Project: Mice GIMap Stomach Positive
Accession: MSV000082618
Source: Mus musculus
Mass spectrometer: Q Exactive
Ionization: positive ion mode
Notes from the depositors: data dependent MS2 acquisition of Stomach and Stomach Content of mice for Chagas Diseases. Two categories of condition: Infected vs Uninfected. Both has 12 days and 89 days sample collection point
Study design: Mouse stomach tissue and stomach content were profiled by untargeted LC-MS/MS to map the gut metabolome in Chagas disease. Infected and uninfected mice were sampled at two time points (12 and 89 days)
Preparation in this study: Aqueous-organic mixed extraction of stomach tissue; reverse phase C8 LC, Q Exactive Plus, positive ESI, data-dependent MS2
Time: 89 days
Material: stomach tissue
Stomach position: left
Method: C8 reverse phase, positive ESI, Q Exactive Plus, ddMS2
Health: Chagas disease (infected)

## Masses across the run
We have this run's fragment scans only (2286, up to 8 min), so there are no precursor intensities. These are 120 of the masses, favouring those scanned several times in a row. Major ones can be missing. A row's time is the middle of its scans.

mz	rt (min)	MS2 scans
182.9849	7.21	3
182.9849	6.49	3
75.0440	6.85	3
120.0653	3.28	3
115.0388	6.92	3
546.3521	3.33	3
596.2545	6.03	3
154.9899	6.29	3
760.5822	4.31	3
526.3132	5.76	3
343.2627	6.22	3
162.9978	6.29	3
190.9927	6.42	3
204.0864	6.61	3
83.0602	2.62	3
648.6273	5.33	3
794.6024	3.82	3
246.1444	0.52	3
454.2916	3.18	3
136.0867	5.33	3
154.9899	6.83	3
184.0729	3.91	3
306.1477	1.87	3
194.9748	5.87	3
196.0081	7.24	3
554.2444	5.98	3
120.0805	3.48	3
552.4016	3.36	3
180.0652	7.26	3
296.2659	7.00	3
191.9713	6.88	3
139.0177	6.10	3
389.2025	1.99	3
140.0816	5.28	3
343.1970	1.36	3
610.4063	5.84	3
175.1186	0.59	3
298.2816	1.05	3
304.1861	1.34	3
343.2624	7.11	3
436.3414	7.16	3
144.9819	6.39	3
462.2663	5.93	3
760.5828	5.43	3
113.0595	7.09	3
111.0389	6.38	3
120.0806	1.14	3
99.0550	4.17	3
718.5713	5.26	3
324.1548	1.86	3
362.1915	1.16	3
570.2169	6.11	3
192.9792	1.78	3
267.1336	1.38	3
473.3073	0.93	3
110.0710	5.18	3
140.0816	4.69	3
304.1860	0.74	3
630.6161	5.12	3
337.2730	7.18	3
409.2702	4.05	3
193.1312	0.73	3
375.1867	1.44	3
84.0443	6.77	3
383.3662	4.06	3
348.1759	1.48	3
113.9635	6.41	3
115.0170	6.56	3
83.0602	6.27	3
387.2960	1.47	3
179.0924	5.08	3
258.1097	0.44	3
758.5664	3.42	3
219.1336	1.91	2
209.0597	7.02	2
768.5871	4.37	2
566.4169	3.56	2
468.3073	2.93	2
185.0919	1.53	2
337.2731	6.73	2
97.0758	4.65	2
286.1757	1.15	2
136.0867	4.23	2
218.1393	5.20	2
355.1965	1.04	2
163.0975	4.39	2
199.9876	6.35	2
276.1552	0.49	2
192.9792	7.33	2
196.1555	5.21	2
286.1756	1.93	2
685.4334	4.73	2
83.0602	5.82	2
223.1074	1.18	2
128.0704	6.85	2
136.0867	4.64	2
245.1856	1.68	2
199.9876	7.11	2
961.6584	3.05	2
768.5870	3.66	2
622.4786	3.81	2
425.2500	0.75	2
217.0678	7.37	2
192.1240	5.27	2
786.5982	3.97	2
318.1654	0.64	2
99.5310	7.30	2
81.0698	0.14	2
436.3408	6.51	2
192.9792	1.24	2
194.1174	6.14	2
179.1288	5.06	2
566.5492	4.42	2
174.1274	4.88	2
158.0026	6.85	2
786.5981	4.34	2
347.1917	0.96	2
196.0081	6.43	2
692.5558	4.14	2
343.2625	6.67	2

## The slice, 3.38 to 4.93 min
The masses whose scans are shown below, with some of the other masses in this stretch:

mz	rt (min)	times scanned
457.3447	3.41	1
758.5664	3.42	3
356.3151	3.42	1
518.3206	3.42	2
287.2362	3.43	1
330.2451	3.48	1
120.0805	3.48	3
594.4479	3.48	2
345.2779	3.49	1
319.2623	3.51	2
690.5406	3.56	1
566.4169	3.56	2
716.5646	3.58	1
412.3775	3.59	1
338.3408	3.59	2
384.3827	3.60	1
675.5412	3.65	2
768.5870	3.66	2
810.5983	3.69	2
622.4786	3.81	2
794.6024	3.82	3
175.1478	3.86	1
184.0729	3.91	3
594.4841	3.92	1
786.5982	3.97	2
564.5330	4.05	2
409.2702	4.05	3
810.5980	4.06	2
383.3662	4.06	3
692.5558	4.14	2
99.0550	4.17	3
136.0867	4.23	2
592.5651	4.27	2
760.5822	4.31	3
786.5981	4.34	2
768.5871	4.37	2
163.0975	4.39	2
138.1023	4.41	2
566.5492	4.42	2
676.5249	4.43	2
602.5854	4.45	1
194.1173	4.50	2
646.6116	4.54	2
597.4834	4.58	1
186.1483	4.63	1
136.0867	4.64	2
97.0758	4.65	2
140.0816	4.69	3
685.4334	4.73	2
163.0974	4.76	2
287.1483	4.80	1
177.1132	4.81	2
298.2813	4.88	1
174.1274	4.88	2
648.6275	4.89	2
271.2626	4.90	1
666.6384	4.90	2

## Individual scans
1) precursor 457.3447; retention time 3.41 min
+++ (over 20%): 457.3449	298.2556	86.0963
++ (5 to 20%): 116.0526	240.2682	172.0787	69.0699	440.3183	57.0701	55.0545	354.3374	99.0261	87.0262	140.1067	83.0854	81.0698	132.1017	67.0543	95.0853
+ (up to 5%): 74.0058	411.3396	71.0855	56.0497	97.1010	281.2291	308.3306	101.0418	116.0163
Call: C25H49N2O3S+; most likely C25H48N2O3S as [M+H]+. No structure assigned. Confidence 0.91. Likely class: Carboxylic acids and derivatives.
Annotated peaks:
  55.0545 C4H7+
  56.0497 C3H6N+
  57.0701 C4H9+
  67.0543 C5H7+
  69.0699 C5H9+
  71.0855 C5H11+
  74.0058 C2H4NS+
  81.0698 C6H9+
  83.0854 C6H11+
  86.0963 C5H12N+
  87.0262 C4H7S+
  95.0853 C7H11+
  97.1010 C7H13+
  99.0261 C5H7S+
  101.0418 C5H9S+
  116.0163 C4H6NOS+
  116.0526 C5H10NS+
  132.1017 C6H14NO2+
  140.1067 C8H14NO+
  172.0787 C8H14NOS+
  240.2682 C16H34N+
  281.2291 C18H33S+
  298.2556 C18H36NS+
  308.3306 C21H42N+
  411.3396 C24H47N2OS+ (CH2O2 lost)
  440.3183 C25H46NO3S+ (NH3 lost)
  457.3449 C25H49N2O3S+ precursor

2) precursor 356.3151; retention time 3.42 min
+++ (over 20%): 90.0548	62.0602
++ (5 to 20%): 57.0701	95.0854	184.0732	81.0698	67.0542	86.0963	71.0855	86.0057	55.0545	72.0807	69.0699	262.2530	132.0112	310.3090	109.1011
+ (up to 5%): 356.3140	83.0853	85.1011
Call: C21H42NO3+; most likely C21H41NO3 as [M+H]+. No structure assigned. Confidence 0.95.
Ranked candidates for C21H41NO3 [M+H]+:
  N-Stearoyl alanine, CCCCCCCCCCCCCCCCCC(=O)NC(C)C(=O)O, p=0.27
  2-[methyl(octadecanoyl)amino]acetic acid, CCCCCCCCCCCCCCCCCC(=O)N(C)CC(=O)O, p=0.16
  none of these, p=0.57
Annotated peaks:
  55.0545 C4H7+
  57.0701 C4H9+
  62.0602 C2H8NO+
  67.0542 C5H7+
  69.0699 C5H9+
  71.0855 C5H11+
  72.0807 C4H10N+
  81.0698 C6H9+
  83.0853 C6H11+
  85.1011 C6H13+
  86.0963 C5H12N+
  90.0548 C3H8NO2+
  95.0854 C7H11+
  109.1011 C8H13+
  262.2530 C18H32N+
  310.3090 C20H40NO+ (CH2O2 lost)
  356.3140 C21H42NO3+ precursor

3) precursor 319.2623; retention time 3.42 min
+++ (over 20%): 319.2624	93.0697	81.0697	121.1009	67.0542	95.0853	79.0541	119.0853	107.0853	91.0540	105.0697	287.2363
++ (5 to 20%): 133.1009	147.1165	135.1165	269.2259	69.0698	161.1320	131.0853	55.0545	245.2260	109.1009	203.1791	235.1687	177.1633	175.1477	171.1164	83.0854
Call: Ion formula C21H35O2+; adduct and structure open. Confidence 1.00.
Annotated peaks:
  55.0545 C4H7+
  67.0542 C5H7+
  69.0698 C5H9+
  79.0541 C6H7+
  81.0697 C6H9+
  83.0854 C6H11+
  91.0540 C7H7+
  93.0697 C7H9+
  95.0853 C7H11+
  105.0697 C8H9+
  107.0853 C8H11+
  109.1009 C8H13+
  119.0853 C9H11+
  121.1009 C9H13+
  131.0853 C10H11+
  133.1009 C10H13+
  135.1165 C10H15+
  147.1165 C11H15+
  161.1320 C12H17+
  171.1164 C13H15+
  175.1477 C13H19+
  177.1633 C13H21+
  203.1791 C15H23+
  235.1687 C15H23O2+ (C6H12 lost)
  245.2260 C18H29+ (C3H6O2 lost)
  269.2259 C20H29+
  287.2363 C20H31O+ (CH4O lost)
  319.2624 C21H35O2+ precursor

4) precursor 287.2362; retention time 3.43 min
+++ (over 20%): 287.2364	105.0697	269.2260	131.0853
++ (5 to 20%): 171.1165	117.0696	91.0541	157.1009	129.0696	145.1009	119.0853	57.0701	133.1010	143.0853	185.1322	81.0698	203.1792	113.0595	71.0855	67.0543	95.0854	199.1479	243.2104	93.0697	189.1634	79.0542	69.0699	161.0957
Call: Ion formula C20H31O+; adduct and structure open. Confidence 1.00.
Annotated peaks:
  57.0701 C4H9+
  67.0543 C5H7+
  69.0699 C5H9+
  71.0855 C5H11+
  79.0542 C6H7+
  81.0698 C6H9+
  91.0541 C7H7+
  93.0697 C7H9+
  95.0854 C7H11+
  105.0697 C8H9+
  117.0696 C9H9+
  119.0853 C9H11+
  129.0696 C10H9+
  131.0853 C10H11+
  133.1010 C10H13+
  143.0853 C11H11+
  145.1009 C11H13+
  157.1009 C12H13+
  161.0957 C11H13O+
  171.1165 C13H15+
  185.1322 C14H17+
  189.1634 C14H21+ (C6H10O lost)
  199.1479 C15H19+ (C5H12O lost)
  203.1792 C15H23+ (C5H8O lost)
  243.2104 C18H27+ (C2H4O lost)
  269.2260 C20H29+ (H2O lost)
  287.2364 C20H31O+ precursor

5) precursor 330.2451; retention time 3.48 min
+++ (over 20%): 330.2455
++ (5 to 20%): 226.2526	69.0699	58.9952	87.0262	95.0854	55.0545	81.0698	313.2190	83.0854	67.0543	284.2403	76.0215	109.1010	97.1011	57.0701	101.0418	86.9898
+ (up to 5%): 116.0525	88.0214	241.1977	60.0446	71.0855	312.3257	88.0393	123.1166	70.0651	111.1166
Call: C18H36NO2S+; most likely C18H35NO2S as [M+H]+. No structure assigned. Confidence 0.97.
Ranked candidates for C18H35NO2S [M+H]+:
  CCCCCCCCCCCCCCC1NC(C(=O)O)CS1 (in silico), p=0.21
  none of these, p=0.79
Annotated peaks:
  55.0545 C4H7+
  57.0701 C4H9+
  58.9952 C2H3S+
  60.0446 C2H6NO+
  67.0543 C5H7+
  69.0699 C5H9+
  70.0651 C4H8N+
  71.0855 C5H11+
  76.0215 C2H6NS+
  81.0698 C6H9+
  83.0854 C6H11+
  86.9898 C3H3OS+
  87.0262 C4H7S+
  88.0214 C3H6NS+
  88.0393 C3H6NO2+
  95.0854 C7H11+
  97.1011 C7H13+
  101.0418 C5H9S+
  109.1010 C8H13+
  111.1166 C8H15+
  116.0525 C5H10NS+
  123.1166 C9H15+
  226.2526 C15H32N+
  241.1977 C15H29S+ (C3H7NO2 lost)
  284.2403 C17H34NS+ (CH2O2 lost)
  313.2190 C18H33O2S+ (NH3 lost)
  330.2455 C18H36NO2S+ precursor

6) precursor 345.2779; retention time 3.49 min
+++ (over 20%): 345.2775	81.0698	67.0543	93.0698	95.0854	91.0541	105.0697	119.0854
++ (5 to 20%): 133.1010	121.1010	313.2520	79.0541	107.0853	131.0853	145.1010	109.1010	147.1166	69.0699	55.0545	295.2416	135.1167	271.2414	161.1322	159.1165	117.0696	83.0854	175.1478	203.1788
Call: Ion formula C23H37O2+; adduct and structure open. Confidence 1.00.
Annotated peaks:
  55.0545 C4H7+
  67.0543 C5H7+
  69.0699 C5H9+
  79.0541 C6H7+
  81.0698 C6H9+
  83.0854 C6H11+
  91.0541 C7H7+
  93.0698 C7H9+
  95.0854 C7H11+
  105.0697 C8H9+
  107.0853 C8H11+
  109.1010 C8H13+
  117.0696 C9H9+
  119.0854 C9H11+
  121.1010 C9H13+
  131.0853 C10H11+
  133.1010 C10H13+
  135.1167 C10H15+
  145.1010 C11H13+
  147.1166 C11H15+
  159.1165 C12H15+
  161.1322 C12H17+
  175.1478 C13H19+
  203.1788 C15H23+
  271.2414 C20H31+ (C3H6O2 lost)
  295.2416 C22H31+
  313.2520 C22H33O+ (CH4O lost)
  345.2775 C23H37O2+ precursor

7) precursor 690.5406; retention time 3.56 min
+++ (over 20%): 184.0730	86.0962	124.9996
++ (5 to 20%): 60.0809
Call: Level 3: PC O-30:1 | C38H76NO7P | [M+H]+.
Annotated peaks:
  60.0809 C3H10N+
  86.0962 C5H12N+
  124.9996 C2H6O4P+
  184.0730 C5H15NO4P+

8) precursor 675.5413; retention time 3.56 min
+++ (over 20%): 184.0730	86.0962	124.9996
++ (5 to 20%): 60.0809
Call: Level 3: SM 32:1;O2 | C37H75N2O6P | [M+H]+.
Annotated peaks:
  60.0809 C3H10N+
  86.0962 C5H12N+
  124.9996 C2H6O4P+
  184.0730 C5H15NO4P+

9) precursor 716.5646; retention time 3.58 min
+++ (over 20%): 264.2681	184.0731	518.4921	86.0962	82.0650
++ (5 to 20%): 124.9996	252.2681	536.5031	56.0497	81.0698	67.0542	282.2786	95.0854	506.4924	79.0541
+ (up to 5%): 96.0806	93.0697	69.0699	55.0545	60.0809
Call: Mass differences fit C6H12O6 to 536.5031. Fragments with one fitting formula: 95.0854 C7H11+, 86.0962 C5H12N+, 82.0650 C5H8N+, 81.0698 C6H9+, 79.0541 C6H7+, 67.0542 C5H7+, 56.0497 C3H6N+.

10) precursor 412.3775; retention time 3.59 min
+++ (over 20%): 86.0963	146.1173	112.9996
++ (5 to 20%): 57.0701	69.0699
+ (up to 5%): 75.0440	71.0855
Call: C25H50NO3+; most likely C25H49NO3 as [M+H]+. No structure assigned. Confidence 0.99.
Annotated peaks:
  57.0701 C4H9+
  69.0699 C5H9+
  71.0855 C5H11+
  75.0440 C3H7O2+
  86.0963 C5H12N+
  146.1173 C7H16NO2+

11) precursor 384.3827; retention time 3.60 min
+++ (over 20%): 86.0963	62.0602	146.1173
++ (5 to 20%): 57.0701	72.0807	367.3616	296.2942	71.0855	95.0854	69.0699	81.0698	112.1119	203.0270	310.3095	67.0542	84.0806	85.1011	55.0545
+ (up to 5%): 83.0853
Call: Fragments are those of a N-acylethanolamine. Mass fits NAE 22:0, C24H49NO2, as [M+H]+. The spectrum gives chain length, not branching or attachment site.
Annotated peaks:
  55.0545 C4H7+
  57.0701 C4H9+
  62.0602 C2H8NO+
  67.0542 C5H7+
  69.0699 C5H9+
  71.0855 C5H11+
  72.0807 C4H10N+
  81.0698 C6H9+
  83.0853 C6H11+
  84.0806 C5H10N+
  85.1011 C6H13+
  95.0854 C7H11+
  112.1119 C7H14N+
  146.1173 C7H16NO2+
  296.2942 C19H38NO+ (C5H12O lost)
  310.3095 C20H40NO+ (C4H10O lost)

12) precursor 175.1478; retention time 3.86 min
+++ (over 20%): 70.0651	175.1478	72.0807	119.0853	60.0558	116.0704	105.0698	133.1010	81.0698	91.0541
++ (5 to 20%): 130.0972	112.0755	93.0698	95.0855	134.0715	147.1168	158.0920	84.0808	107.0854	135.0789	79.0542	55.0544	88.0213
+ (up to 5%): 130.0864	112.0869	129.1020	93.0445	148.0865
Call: Mass differences fit C2H4 to 147.1168, C3H6 to 133.1010, C4H8 to 119.0853. Fragments with one fitting formula: 147.1168 C11H15+, 133.1010 C10H13+, 119.0853 C9H11+, 107.0854 C8H11+, 105.0698 C8H9+, 95.0855 C7H11+, 93.0698 C7H9+, 91.0541 C7H7+, 81.0698 C6H9+, 79.0542 C6H7+, 55.0544 C4H7+.

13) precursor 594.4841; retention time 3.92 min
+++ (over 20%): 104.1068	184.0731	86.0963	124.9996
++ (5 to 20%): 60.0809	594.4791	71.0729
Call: Probably LPC O-24:0, C32H68NO6P, as [M+H]+. Confidence 0.78.
Annotated peaks:
  60.0809 C3H10N+
  86.0963 C5H12N+
  104.1068 C5H14NO+
  124.9996 C2H6O4P+
  184.0731 C5H15NO4P+
  594.4791 C32H69NO6P+ precursor

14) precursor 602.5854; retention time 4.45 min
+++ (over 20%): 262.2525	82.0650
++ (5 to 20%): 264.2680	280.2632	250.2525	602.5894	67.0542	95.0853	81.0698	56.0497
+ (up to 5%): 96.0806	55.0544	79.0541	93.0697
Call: Tentatively the lipid Cer 40:2;O2 (C40H77NO3, [M+H-H2O]+). Confidence 0.67.
Annotated peaks:
  55.0544 C4H7+
  56.0497 C3H6N+
  67.0542 C5H7+
  79.0541 C6H7+
  81.0698 C6H9+
  82.0650 C5H8N+
  93.0697 C7H9+
  95.0853 C7H11+
  96.0806 C6H10N+
  250.2525 C17H32N+
  262.2525 C18H32N+
  264.2680 C18H34N+
  280.2632 C18H34NO+
  602.5894 C40H76NO2+ precursor

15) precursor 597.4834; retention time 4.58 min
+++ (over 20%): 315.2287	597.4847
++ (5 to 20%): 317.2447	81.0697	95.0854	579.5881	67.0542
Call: C37H66NaO4+; most likely C37H66O4 as [M+Na]+. No structure assigned. Confidence 0.78.
Annotated peaks:
  67.0542 C5H7+
  81.0697 C6H9+
  95.0854 C7H11+
  315.2287 C19H32NaO2+
  317.2447 C19H34NaO2+
  597.4847 C37H66NaO4+ precursor

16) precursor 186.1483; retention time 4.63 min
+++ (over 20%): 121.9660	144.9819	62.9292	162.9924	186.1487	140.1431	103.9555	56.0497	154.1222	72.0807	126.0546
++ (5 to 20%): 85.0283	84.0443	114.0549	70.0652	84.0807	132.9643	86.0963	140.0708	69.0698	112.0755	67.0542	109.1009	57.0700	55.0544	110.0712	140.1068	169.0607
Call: Best ion formula, uncertain: C10H20NO2+. Some main peaks are unassigned, so the spectrum may be mixed.

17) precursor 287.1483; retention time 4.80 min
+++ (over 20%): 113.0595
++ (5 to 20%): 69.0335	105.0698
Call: Tentatively C=C(C)C(=O)OCCOCCOCCOC(=O)C(=C)C or a related isomer (C14H22O6, [M+H]+). Confidence 0.51.
Ranked candidates for C14H22O6 [M+H]+:
  C=C(C)C(=O)OCCOCCOCCOC(=O)C(=C)C, p=0.42
  none of these, p=0.58
Annotated peaks:
  69.0335 C4H5O+
  105.0698 C8H9+
  113.0595 C6H9O2+

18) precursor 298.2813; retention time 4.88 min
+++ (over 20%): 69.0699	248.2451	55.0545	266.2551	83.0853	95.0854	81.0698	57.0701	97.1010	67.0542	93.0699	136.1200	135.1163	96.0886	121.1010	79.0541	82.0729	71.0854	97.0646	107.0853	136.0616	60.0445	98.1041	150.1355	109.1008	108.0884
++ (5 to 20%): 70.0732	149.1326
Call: Tentatively the lipid FA 18:1 methyl ester (C19H36O2, [M+H]+). The selected precursor is its M+1 isotope peak. Confidence 0.56.

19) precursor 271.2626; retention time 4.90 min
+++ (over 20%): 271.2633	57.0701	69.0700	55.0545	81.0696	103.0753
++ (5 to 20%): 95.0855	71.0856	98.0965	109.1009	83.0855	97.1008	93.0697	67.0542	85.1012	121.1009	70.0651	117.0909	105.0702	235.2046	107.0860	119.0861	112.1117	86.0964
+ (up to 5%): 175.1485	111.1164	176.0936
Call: Fragments with one fitting formula: 117.0909 C6H13O2+, 111.1164 C8H15+, 103.0753 C5H11O2+, 97.1008 C7H13+, 85.1012 C6H13+, 83.0855 C6H11+, 71.0856 C5H11+, 70.0651 C4H8N+, 69.0700 C5H9+, 67.0542 C5H7+, 57.0701 C4H9+, 55.0545 C4H7+.

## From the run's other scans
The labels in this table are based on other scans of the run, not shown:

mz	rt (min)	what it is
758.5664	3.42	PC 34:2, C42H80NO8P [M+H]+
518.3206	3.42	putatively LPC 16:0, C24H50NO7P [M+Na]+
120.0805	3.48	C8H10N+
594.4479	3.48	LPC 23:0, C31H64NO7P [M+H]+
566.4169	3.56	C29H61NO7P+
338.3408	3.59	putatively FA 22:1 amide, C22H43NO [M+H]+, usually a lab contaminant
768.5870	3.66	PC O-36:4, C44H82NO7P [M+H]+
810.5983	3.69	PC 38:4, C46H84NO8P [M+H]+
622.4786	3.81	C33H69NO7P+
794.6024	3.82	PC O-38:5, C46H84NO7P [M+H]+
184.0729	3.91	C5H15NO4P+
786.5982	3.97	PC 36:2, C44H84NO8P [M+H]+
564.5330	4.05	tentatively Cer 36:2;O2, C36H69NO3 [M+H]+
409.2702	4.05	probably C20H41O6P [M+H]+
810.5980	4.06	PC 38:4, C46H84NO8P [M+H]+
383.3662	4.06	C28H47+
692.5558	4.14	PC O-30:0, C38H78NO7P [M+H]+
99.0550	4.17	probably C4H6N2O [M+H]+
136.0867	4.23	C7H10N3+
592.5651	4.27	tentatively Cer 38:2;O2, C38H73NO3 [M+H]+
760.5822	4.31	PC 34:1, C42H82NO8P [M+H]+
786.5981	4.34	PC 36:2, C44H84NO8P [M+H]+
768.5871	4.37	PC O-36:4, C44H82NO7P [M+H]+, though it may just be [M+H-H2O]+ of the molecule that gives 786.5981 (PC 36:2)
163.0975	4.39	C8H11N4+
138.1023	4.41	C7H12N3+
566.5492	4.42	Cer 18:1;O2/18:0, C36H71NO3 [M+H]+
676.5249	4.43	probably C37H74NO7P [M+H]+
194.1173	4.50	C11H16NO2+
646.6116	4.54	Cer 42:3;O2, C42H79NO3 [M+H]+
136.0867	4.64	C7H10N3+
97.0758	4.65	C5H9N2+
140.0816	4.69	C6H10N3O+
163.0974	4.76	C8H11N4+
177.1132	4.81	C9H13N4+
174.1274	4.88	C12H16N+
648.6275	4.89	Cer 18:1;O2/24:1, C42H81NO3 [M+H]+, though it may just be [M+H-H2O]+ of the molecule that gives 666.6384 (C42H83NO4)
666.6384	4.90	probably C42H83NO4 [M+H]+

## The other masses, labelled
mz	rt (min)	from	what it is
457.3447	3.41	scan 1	probably C25H48N2O3S [M+H]+
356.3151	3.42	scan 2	probably C21H41NO3 [M+H]+
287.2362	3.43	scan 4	C20H31O+
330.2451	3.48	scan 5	probably C18H35NO2S [M+H]+
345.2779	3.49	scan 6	C23H37O2+
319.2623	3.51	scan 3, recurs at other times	C21H35O2+ (perhaps background, or a peak's tail)
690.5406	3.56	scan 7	PC O-30:1, C38H76NO7P [M+H]+
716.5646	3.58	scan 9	no label
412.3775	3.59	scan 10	probably C25H49NO3 [M+H]+
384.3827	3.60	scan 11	NAE 22:0, C24H49NO2 [M+H]+
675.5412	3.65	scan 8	SM 32:1;O2, C37H75N2O6P [M+H]+
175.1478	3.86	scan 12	no label
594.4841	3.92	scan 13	likely LPC O-24:0, C32H68NO6P [M+H]+
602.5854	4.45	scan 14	tentatively Cer 40:2;O2, C40H77NO3 [M+H-H2O]+
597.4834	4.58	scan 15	probably C37H66O4 [M+Na]+
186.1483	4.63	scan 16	tentatively C10H20NO2+ (the spectrum may be mixed)
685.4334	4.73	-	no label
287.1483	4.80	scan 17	tentatively C=C(C)C(=O)OCCOCCOCCOC(=O)C(=C)C or an isomer, C14H22O6 [M+H]+, usually a lab contaminant
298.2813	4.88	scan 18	perhaps an isotope peak of C19H37O2+
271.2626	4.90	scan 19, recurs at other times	no label (perhaps background, or a peak's tail)